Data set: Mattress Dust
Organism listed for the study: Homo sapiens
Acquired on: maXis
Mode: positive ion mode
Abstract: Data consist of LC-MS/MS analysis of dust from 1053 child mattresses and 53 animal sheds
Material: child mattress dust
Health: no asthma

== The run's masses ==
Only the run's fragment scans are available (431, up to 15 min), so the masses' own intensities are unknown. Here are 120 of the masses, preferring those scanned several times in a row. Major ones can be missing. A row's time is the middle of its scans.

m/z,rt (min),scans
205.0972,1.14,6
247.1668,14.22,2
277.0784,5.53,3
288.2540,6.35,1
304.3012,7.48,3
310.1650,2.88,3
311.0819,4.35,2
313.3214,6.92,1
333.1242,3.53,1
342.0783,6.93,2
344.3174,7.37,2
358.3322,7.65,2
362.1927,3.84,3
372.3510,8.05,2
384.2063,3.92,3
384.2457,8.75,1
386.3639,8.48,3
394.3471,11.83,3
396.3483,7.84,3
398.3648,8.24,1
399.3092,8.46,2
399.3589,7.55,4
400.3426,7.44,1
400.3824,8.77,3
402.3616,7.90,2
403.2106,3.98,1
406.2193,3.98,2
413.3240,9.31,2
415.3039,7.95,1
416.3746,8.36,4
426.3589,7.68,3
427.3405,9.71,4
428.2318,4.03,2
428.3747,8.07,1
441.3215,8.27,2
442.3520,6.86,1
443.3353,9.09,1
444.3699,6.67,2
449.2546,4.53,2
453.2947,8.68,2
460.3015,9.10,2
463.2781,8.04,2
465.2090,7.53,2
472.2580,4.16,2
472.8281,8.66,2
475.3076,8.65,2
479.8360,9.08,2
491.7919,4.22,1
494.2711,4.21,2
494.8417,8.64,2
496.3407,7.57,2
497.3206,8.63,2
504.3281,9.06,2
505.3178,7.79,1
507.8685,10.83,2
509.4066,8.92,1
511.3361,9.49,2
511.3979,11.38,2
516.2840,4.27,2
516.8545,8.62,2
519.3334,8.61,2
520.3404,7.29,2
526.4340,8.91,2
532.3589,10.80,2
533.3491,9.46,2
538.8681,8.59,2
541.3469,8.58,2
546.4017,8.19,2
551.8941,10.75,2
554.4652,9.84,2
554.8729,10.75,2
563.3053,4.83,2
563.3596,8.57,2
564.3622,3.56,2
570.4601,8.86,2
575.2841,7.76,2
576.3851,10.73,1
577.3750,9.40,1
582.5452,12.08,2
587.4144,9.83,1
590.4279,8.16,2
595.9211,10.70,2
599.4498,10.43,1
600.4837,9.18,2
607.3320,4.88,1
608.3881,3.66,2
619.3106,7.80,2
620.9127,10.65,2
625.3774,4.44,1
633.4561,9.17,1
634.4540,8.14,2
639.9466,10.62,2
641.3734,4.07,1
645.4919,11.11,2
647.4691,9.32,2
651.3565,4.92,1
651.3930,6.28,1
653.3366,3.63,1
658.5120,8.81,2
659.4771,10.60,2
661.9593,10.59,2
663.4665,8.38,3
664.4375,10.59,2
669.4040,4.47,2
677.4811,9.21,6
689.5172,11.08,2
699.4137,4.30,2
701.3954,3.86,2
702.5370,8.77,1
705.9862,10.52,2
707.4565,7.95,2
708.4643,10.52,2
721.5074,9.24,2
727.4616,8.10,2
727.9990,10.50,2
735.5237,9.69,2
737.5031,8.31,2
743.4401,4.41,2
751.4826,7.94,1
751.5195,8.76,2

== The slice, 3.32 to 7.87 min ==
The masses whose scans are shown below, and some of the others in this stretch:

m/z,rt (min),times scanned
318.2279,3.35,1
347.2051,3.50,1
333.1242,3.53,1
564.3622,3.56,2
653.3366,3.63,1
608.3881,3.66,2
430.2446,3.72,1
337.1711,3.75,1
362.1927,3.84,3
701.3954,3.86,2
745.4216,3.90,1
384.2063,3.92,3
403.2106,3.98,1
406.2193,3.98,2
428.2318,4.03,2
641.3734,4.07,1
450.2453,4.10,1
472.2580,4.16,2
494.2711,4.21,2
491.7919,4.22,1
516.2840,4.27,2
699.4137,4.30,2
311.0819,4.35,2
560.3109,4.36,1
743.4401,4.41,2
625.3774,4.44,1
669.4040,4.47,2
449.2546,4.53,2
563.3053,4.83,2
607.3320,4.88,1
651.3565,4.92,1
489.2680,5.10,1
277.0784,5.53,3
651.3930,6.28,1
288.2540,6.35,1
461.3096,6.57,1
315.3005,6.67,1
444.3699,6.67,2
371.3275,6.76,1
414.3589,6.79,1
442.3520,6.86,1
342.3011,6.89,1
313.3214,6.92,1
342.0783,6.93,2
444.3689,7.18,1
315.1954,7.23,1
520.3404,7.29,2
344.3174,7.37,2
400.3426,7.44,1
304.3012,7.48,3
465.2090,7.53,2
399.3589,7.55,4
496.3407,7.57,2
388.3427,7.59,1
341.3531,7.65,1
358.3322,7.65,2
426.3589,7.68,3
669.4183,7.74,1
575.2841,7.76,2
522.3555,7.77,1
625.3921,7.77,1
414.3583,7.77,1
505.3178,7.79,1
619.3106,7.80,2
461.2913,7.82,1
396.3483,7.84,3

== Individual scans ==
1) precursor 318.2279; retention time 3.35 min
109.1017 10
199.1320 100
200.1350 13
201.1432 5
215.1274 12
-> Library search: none. Tentative formulas, best first: C16H32NO5+, score 0.38. Fragments with one fitting formula: 109.1017 C8H13+.

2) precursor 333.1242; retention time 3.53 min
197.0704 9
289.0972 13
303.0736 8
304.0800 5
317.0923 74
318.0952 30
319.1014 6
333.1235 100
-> Ion C20H17N2O3+, likely [M+H]+ of C20H16N2O3; structure open. Estimated probability 0.89.
Assigned peaks:
197.0704: C12H9N2O+ (C8H8O2 lost)
289.0972: C18H13N2O2+ (C2H4O lost)
303.0736: C18H11N2O3+ (C2H6 lost)
317.0923: C19H13N2O3+ (CH4 lost)
333.1235: C20H17N2O3+ precursor

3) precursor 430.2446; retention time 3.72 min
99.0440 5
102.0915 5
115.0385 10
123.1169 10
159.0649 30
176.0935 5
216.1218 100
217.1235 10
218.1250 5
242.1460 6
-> Likely COC(=O)CCC(=O)OCCN1C(C)(C)CC(OC(=O)CCC(=O)OC)CC1(C)C (C21H35NO8, [M+H]+). Estimated probability 0.78. Likely class: Carboxylic acids and derivatives.
Candidates for C21H35NO8 [M+H]+, with the chance of each:
COC(=O)CCC(=O)OCCN1C(C)(C)CC(OC(=O)CCC(=O)OC)CC1(C)C 0.78
none of these 0.22
Assigned peaks:
99.0440: C5H7O2+
102.0915: C5H12NO+
115.0385: C5H7O3+ (*C(=O)CCC(=O)OC)
123.1169: C9H15+
159.0649: C7H11O4+ (*CCOC(=O)CCC(=O)OC)
176.0935: C7H14NO4+
216.1218: C10H18NO4+

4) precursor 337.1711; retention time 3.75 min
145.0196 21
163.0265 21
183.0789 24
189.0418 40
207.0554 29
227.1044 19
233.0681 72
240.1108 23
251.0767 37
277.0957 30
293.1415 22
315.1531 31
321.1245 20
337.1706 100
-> Ion formula probably C15H26N2NaO5+. Another ion of the same compound would help confirm this. Estimated probability 0.50.

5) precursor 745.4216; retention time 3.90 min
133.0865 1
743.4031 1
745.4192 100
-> Ion formula probably C32H66NaO17+. Another ion of the same compound would help confirm this.

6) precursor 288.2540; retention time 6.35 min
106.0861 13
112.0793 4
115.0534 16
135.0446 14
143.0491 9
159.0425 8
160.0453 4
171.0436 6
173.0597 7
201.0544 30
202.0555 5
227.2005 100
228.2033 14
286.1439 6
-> [M+H]+ of C16H33NO3; a weak lead is Lauryl diethanolamide, CCCCCCCCCCCC(=O)N(CCO)CCO or something close to it. Estimated probability 0.63.
Candidates for C16H33NO3 [M+H]+, with the chance of each:
Lauryl diethanolamide, CCCCCCCCCCCC(=O)N(CCO)CCO 0.47
2-(2-aminoethoxy)ethyl dodecanoate, CCCCCCCCCCCC(=O)OCCOCCN 0.09
none of these 0.44
Assigned peaks:
106.0861: C4H12NO2+ (C12H22O lost)
227.2005: C14H27O2+ (C2H7NO lost)

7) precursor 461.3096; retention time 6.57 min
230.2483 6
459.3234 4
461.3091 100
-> Ion formula probably C22H46NaO8+. Another ion of the same compound would help confirm this.

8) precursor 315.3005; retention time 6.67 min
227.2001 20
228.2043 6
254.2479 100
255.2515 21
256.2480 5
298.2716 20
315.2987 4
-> Ion C18H39N2O2+, likely [M+H]+ of C18H38N2O2; structure open. Estimated probability 0.97.
Assigned peaks:
227.2001: C14H27O2+ (C4H12N2 lost)
254.2479: C16H32NO+ (C2H7NO lost)
298.2716: C18H36NO2+ (NH3 lost)
315.2987: C18H39N2O2+ precursor

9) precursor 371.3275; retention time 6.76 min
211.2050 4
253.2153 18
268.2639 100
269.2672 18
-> Ion formula probably C21H43N2O3+. Estimated probability 0.77.
Assigned peaks:
211.2050: C14H27O+ (C7H16N2O2 lost)
253.2153: C16H29O2+ (C5H14N2O lost)
268.2639: C17H34NO+ (C4H9NO2 lost)

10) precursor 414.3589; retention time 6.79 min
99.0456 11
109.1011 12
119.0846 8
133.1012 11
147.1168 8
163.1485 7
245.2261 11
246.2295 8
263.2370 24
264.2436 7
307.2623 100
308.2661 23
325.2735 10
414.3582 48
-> Ion formula probably C24H48NO4+. Some main peaks are unassigned, so the spectrum may be mixed.

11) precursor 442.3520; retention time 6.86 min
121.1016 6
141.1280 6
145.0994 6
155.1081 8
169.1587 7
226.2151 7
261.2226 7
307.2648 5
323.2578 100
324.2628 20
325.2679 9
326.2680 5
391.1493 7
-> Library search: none. Formula: undetermined. Fragments with one fitting formula: 155.1081 C9H15O2+, 121.1016 C9H13+.

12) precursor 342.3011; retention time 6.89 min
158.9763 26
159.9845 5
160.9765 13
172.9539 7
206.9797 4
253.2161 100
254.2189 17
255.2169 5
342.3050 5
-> Ion formula C20H40NO3+; adduct and structure open. A better scan would help confirm this. Estimated probability 0.93.
Candidates for C20H40NO3 [M]+, with the chance of each:
CCCCC=CCCCCCCCC(=O)OCC[N+](C)(C)CCO (in silico) 0.12
none of these 0.88
Assigned peaks:
253.2161: C16H29O2+ (C4H11NO lost)

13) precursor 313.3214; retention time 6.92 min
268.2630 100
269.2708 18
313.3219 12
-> Ion C19H41N2O+, likely [M+H]+ of C19H40N2O; structure open. Estimated probability 0.76.
Candidates for C19H40N2O [M+H]+, with the chance of each:
N-[3-(dimethylamino)propyl]tetradecanamide, CCCCCCCCCCCCCC(=O)NCCCN(C)C 0.07
N-[2-(dimethylamino)ethyl]pentadecanamide, CCCCCCCCCCCCCCC(=O)NCCN(C)C 0.03
N-[3-(dimethylamino)propyl]-2-hexyloctanamide, CCCCCCC(CCCCCC)C(=O)NCCCN(C)C 0.03
none of these 0.87
Assigned peaks:
268.2630: C17H34NO+ (C2H7N lost)
313.3219: C19H41N2O+ precursor

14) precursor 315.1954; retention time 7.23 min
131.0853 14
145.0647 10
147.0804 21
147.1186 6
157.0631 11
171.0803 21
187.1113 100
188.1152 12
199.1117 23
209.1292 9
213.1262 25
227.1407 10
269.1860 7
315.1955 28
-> Neutral formula C20H26O3 ([M+H]+); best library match 1,4a-dimethyl-9-oxo-7-propan-2-yl-3,4,10,10a-tetrahydro-2H-phenanthrene-1-carboxylic acid, SMILES CC(C)c1ccc2c(c1)C(=O)CC1C(C)(C(=O)O)CCCC21C.
Assigned peaks:
131.0853: C10H11+ (C10H16O3 lost)
145.0647: C10H9O+ (C10H18O2 lost)
147.0804: C10H11O+ (C10H16O2 lost)
157.0631: C11H9O+ (C9H18O2 lost)
171.0803: C12H11O+ (C8H16O2 lost)
187.1113: C13H15O+ (C7H12O2 lost)
199.1117: C14H15O+ (C6H12O2 lost)
213.1262: C15H17O+ (C5H10O2 lost)
227.1407: C16H19O+ (C4H8O2 lost)
315.1955: C20H27O3+ precursor

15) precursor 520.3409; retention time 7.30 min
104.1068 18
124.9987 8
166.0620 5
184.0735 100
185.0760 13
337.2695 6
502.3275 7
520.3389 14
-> Fragments are those of a lysophosphatidylcholine. Mass fits LPC 18:2, C26H50NO7P, as [M+H]+.
Assigned peaks:
104.1068: C5H14NO+
124.9987: C2H6O4P+
166.0620: C5H13NO3P+
337.2695: C21H37O3+ (C5H14NO4P lost)
502.3275: C26H49NO6P+ (H2O lost)
520.3389: C26H51NO7P+ precursor

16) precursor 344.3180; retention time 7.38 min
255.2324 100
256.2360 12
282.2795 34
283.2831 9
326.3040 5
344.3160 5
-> Ion formula probably C20H42NO3+. Estimated probability 0.74.
Assigned peaks:
255.2324: C16H31O2+ (C4H11NO lost)
282.2795: C18H36NO+ (C2H6O2 lost)
326.3040: C20H40NO2+ (H2O lost)
344.3160: C20H42NO3+ precursor

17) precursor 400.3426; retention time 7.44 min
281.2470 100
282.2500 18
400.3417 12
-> Ion C23H46NO4+, likely [M]+ of C23H46NO4; structure open. Estimated probability 0.96.
Candidates for C23H46NO4 [M]+, with the chance of each:
CCCCCCC=CCCCCCCCC(=O)OCC[N+](C)(CCO)CCO 0.25
2-[(3S)-3-acetyloxyhexadecanoyl]oxyethyl-trimethylazanium, CCCCCCCCCCCCCC(CC(=O)OCC[N+](C)(C)C)OC(C)=O 0.09
none of these 0.66
Assigned peaks:
281.2470: C18H33O2+ (C5H13NO2 lost)
400.3417: C23H46NO4+ precursor

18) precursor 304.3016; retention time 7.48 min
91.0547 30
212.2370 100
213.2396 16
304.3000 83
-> [M]+ of C21H38N: Benzododecinium, CCCCCCCCCCCC[N+](C)(C)Cc1ccccc1, or an isomer much like it. Estimated probability 0.97. Likely class: Benzene and substituted derivatives.
Assigned peaks:
91.0547: C7H7+
212.2370: C14H30N+ (C7H8 lost)
304.3000: C21H38N+ precursor

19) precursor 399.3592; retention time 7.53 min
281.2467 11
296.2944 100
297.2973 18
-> [M+H]+ of C23H46N2O3; probably pendecamaine, CCCCCCCCCCCCCCCC(=O)NCCC[N+](C)(C)CC(=O)[O-] or a near isomer. Estimated probability 0.80. Likely class: Carboxylic acids and derivatives.
Assigned peaks:
281.2467: C18H33O2+ (C5H14N2O lost)
296.2944: C19H38NO+ (C4H9NO2 lost)

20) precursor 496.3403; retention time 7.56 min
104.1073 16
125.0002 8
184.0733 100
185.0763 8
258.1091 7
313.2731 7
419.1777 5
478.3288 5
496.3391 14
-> Level 3: LPC 16:0 | C24H50NO7P | [M+H]+.
Assigned peaks:
104.1073: C5H14NO+
125.0002: C2H6O4P+
313.2731: C19H37O3+ (C5H14NO4P lost)
478.3288: C24H49NO6P+ (H2O lost)
496.3391: C24H51NO7P+ precursor

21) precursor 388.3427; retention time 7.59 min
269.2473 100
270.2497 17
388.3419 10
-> Ion C22H46NO4+, likely [M]+ of C22H46NO4; structure open. Estimated probability 0.73.
Candidates for C22H46NO4 [M]+, with the chance of each:
CCCCCCCCCCCCCCC(=O)OCC[N+](C)(CCO)CCO (in silico) 0.14
CCCCCCCCCCCCCC(=O)OCCC[N+](C)(CCO)CCO (in silico) 0.03
none of these 0.83
Assigned peaks:
269.2473: C17H33O2+ (C5H13NO2 lost)
388.3419: C22H46NO4+ precursor

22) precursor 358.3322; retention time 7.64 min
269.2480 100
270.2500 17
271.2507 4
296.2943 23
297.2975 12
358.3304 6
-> Ion formula C21H44NO3+; adduct and structure open. Estimated probability 0.99.
Assigned peaks:
269.2480: C17H33O2+ (C4H11NO lost)
296.2943: C19H38NO+ (C2H6O2 lost)
358.3304: C21H44NO3+ precursor

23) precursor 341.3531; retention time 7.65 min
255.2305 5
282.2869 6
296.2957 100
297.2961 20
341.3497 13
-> Ion C21H45N2O+, likely [M+H]+ of C21H44N2O; structure open. Estimated probability 0.91. Likely class: Fatty Acyls.
Candidates for C21H44N2O [M+H]+, with the chance of each:
N-[3-(dimethylamino)propyl]hexadecanamide, CCCCCCCCCCCCCCCC(=O)NCCCN(C)C 0.21
N-[2-(dimethylamino)ethyl]-N-methylhexadecanamide, CCCCCCCCCCCCCCCC(=O)N(C)CCN(C)C 0.05
N-[2-(dimethylamino)ethyl]heptadecanamide, CCCCCCCCCCCCCCCCC(=O)NCCN(C)C 0.04
none of these 0.70
Assigned peaks:
296.2957: C19H38NO+ (C2H7N lost)
341.3497: C21H45N2O+ precursor

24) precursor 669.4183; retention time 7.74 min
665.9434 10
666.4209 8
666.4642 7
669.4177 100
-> Ion formula C34H62NaO11+; adduct and structure open. Another ion of the same compound would help confirm this.

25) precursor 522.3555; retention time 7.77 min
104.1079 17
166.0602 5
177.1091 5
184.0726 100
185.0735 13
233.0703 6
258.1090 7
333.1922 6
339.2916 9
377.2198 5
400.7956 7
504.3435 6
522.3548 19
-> Level 3: LPC 18:1 | C26H52NO7P | [M+H]+.
Assigned peaks:
104.1079: C5H14NO+
184.0726: C5H15NO4P+
258.1090: C8H21NO6P+
504.3435: C26H51NO6P+ (H2O lost)
522.3548: C26H53NO7P+ precursor

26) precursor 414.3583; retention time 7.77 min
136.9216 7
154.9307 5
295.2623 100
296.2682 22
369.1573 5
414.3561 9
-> Ion formula probably C24H48NO4+. Estimated probability 0.78.
Candidates for C24H48NO4 [M]+, with the chance of each:
2-(3-acetyloxyheptadecanoyloxy)ethyl-trimethylazanium, CCCCCCCCCCCCCCC(CC(=O)OCC[N+](C)(C)C)OC(C)=O 0.12
none of these 0.88
Assigned peaks:
295.2623: C19H35O2+ (C5H13NO2 lost)
414.3561: C24H48NO4+ precursor

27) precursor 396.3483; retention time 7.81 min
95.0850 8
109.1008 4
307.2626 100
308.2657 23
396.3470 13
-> Ion formula probably C24H46NO3+. Estimated probability 0.63.
Candidates for C24H46NO3 [M]+, with the chance of each:
CCCCCC=CCC=CCCCCCCCC(=O)OCC[N+](C)(C)CCO (in silico) 0.16
none of these 0.84
Assigned peaks:
95.0850: C7H11+
109.1008: C8H13+
307.2626: C20H35O2+ (C4H11NO lost)
396.3470: C24H46NO3+ precursor

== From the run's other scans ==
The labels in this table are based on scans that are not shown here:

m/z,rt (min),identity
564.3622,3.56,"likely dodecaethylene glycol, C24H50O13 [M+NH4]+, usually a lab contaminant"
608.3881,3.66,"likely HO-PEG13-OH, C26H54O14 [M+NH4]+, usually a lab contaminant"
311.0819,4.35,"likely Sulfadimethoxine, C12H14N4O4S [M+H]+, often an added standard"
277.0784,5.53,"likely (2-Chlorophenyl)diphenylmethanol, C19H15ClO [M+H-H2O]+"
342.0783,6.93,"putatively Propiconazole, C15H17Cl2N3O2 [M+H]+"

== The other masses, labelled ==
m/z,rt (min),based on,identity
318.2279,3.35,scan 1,unknown
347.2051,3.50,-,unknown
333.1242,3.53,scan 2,probably C20H16N2O3 [M+H]+
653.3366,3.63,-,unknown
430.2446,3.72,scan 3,"likely COC(=O)CCC(=O)OCCN1C(C)(C)CC(OC(=O)CCC(=O)OC)CC1(C)C, C21H35NO8 [M+H]+, usually a lab contaminant"
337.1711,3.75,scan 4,tentatively C15H26N2NaO5+
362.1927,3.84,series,"likely a PEG-type polymer or detergent, in a series with steps of C2H4O"
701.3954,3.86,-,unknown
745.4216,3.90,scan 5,tentatively C32H66NaO17+
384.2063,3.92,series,"likely a PEG-type polymer or detergent, in a series with steps of C2H4O"
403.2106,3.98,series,"likely a PEG-type polymer or detergent, in a series with steps of C2H4O"
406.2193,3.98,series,"likely a PEG-type polymer or detergent, in a series with steps of C2H4O"
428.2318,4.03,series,"likely a PEG-type polymer or detergent, in a series with steps of C2H4O"
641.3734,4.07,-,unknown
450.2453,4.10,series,"likely a PEG-type polymer or detergent, in a series with steps of C2H4O"
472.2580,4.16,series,"likely a PEG-type polymer or detergent, in a series with steps of C2H4O"
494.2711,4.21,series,"likely a PEG-type polymer or detergent, in a series with steps of C2H4O"
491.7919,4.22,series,"likely a PEG-type polymer or detergent, in a series with steps of C2H4O"
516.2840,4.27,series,"likely a PEG-type polymer or detergent, in a series with steps of C2H4O"
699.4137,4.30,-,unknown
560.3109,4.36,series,"likely a PEG-type polymer or detergent, in a series with steps of C2H4O"
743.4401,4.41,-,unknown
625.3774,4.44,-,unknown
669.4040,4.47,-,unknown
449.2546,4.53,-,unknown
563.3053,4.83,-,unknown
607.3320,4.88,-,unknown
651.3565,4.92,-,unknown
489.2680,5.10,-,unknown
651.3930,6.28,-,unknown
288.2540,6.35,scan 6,"tentatively Lauryl diethanolamide or an isomer, C16H33NO3 [M+H]+, usually a lab contaminant"
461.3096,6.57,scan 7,tentatively C22H46NaO8+
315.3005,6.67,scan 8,probably C18H38N2O2 [M+H]+
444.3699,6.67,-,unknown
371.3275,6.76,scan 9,tentatively C21H43N2O3+
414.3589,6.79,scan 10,tentatively C24H48NO4+ (the spectrum may be mixed)
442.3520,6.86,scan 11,unknown
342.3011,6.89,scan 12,probably C20H40NO3+
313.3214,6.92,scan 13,probably C19H40N2O [M+H]+
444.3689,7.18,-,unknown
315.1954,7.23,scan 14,"putatively 1,4a-dimethyl-9-oxo-7-propan-2-yl-3,4,10,10a-tetrahydro-2H-phenanthrene-1-carboxylic acid, C20H26O3 [M+H]+"
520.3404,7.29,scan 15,"LPC 18:2, C26H50NO7P [M+H]+"
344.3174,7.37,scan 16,tentatively C20H42NO3+
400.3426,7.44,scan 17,probably C23H46NO4 [M]+
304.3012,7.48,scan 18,"Benzododecinium or an isomer, C21H38N [M]+, usually a lab contaminant"
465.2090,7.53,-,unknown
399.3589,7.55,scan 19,"likely pendecamaine or an isomer, C23H46N2O3 [M+H]+, usually a lab contaminant"
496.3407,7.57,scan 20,"LPC 16:0, C24H50NO7P [M+H]+"
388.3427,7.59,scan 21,probably C22H46NO4 [M]+
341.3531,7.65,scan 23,probably C21H44N2O [M+H]+
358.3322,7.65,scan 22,C21H44NO3+
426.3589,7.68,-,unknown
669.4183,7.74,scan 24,probably C34H62NaO11+
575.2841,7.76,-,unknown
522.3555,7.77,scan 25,"LPC 18:1, C26H52NO7P [M+H]+"
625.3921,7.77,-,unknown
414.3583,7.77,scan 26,tentatively C24H48NO4+
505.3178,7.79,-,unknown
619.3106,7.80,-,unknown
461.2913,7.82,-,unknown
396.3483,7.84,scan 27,tentatively C24H46NO3+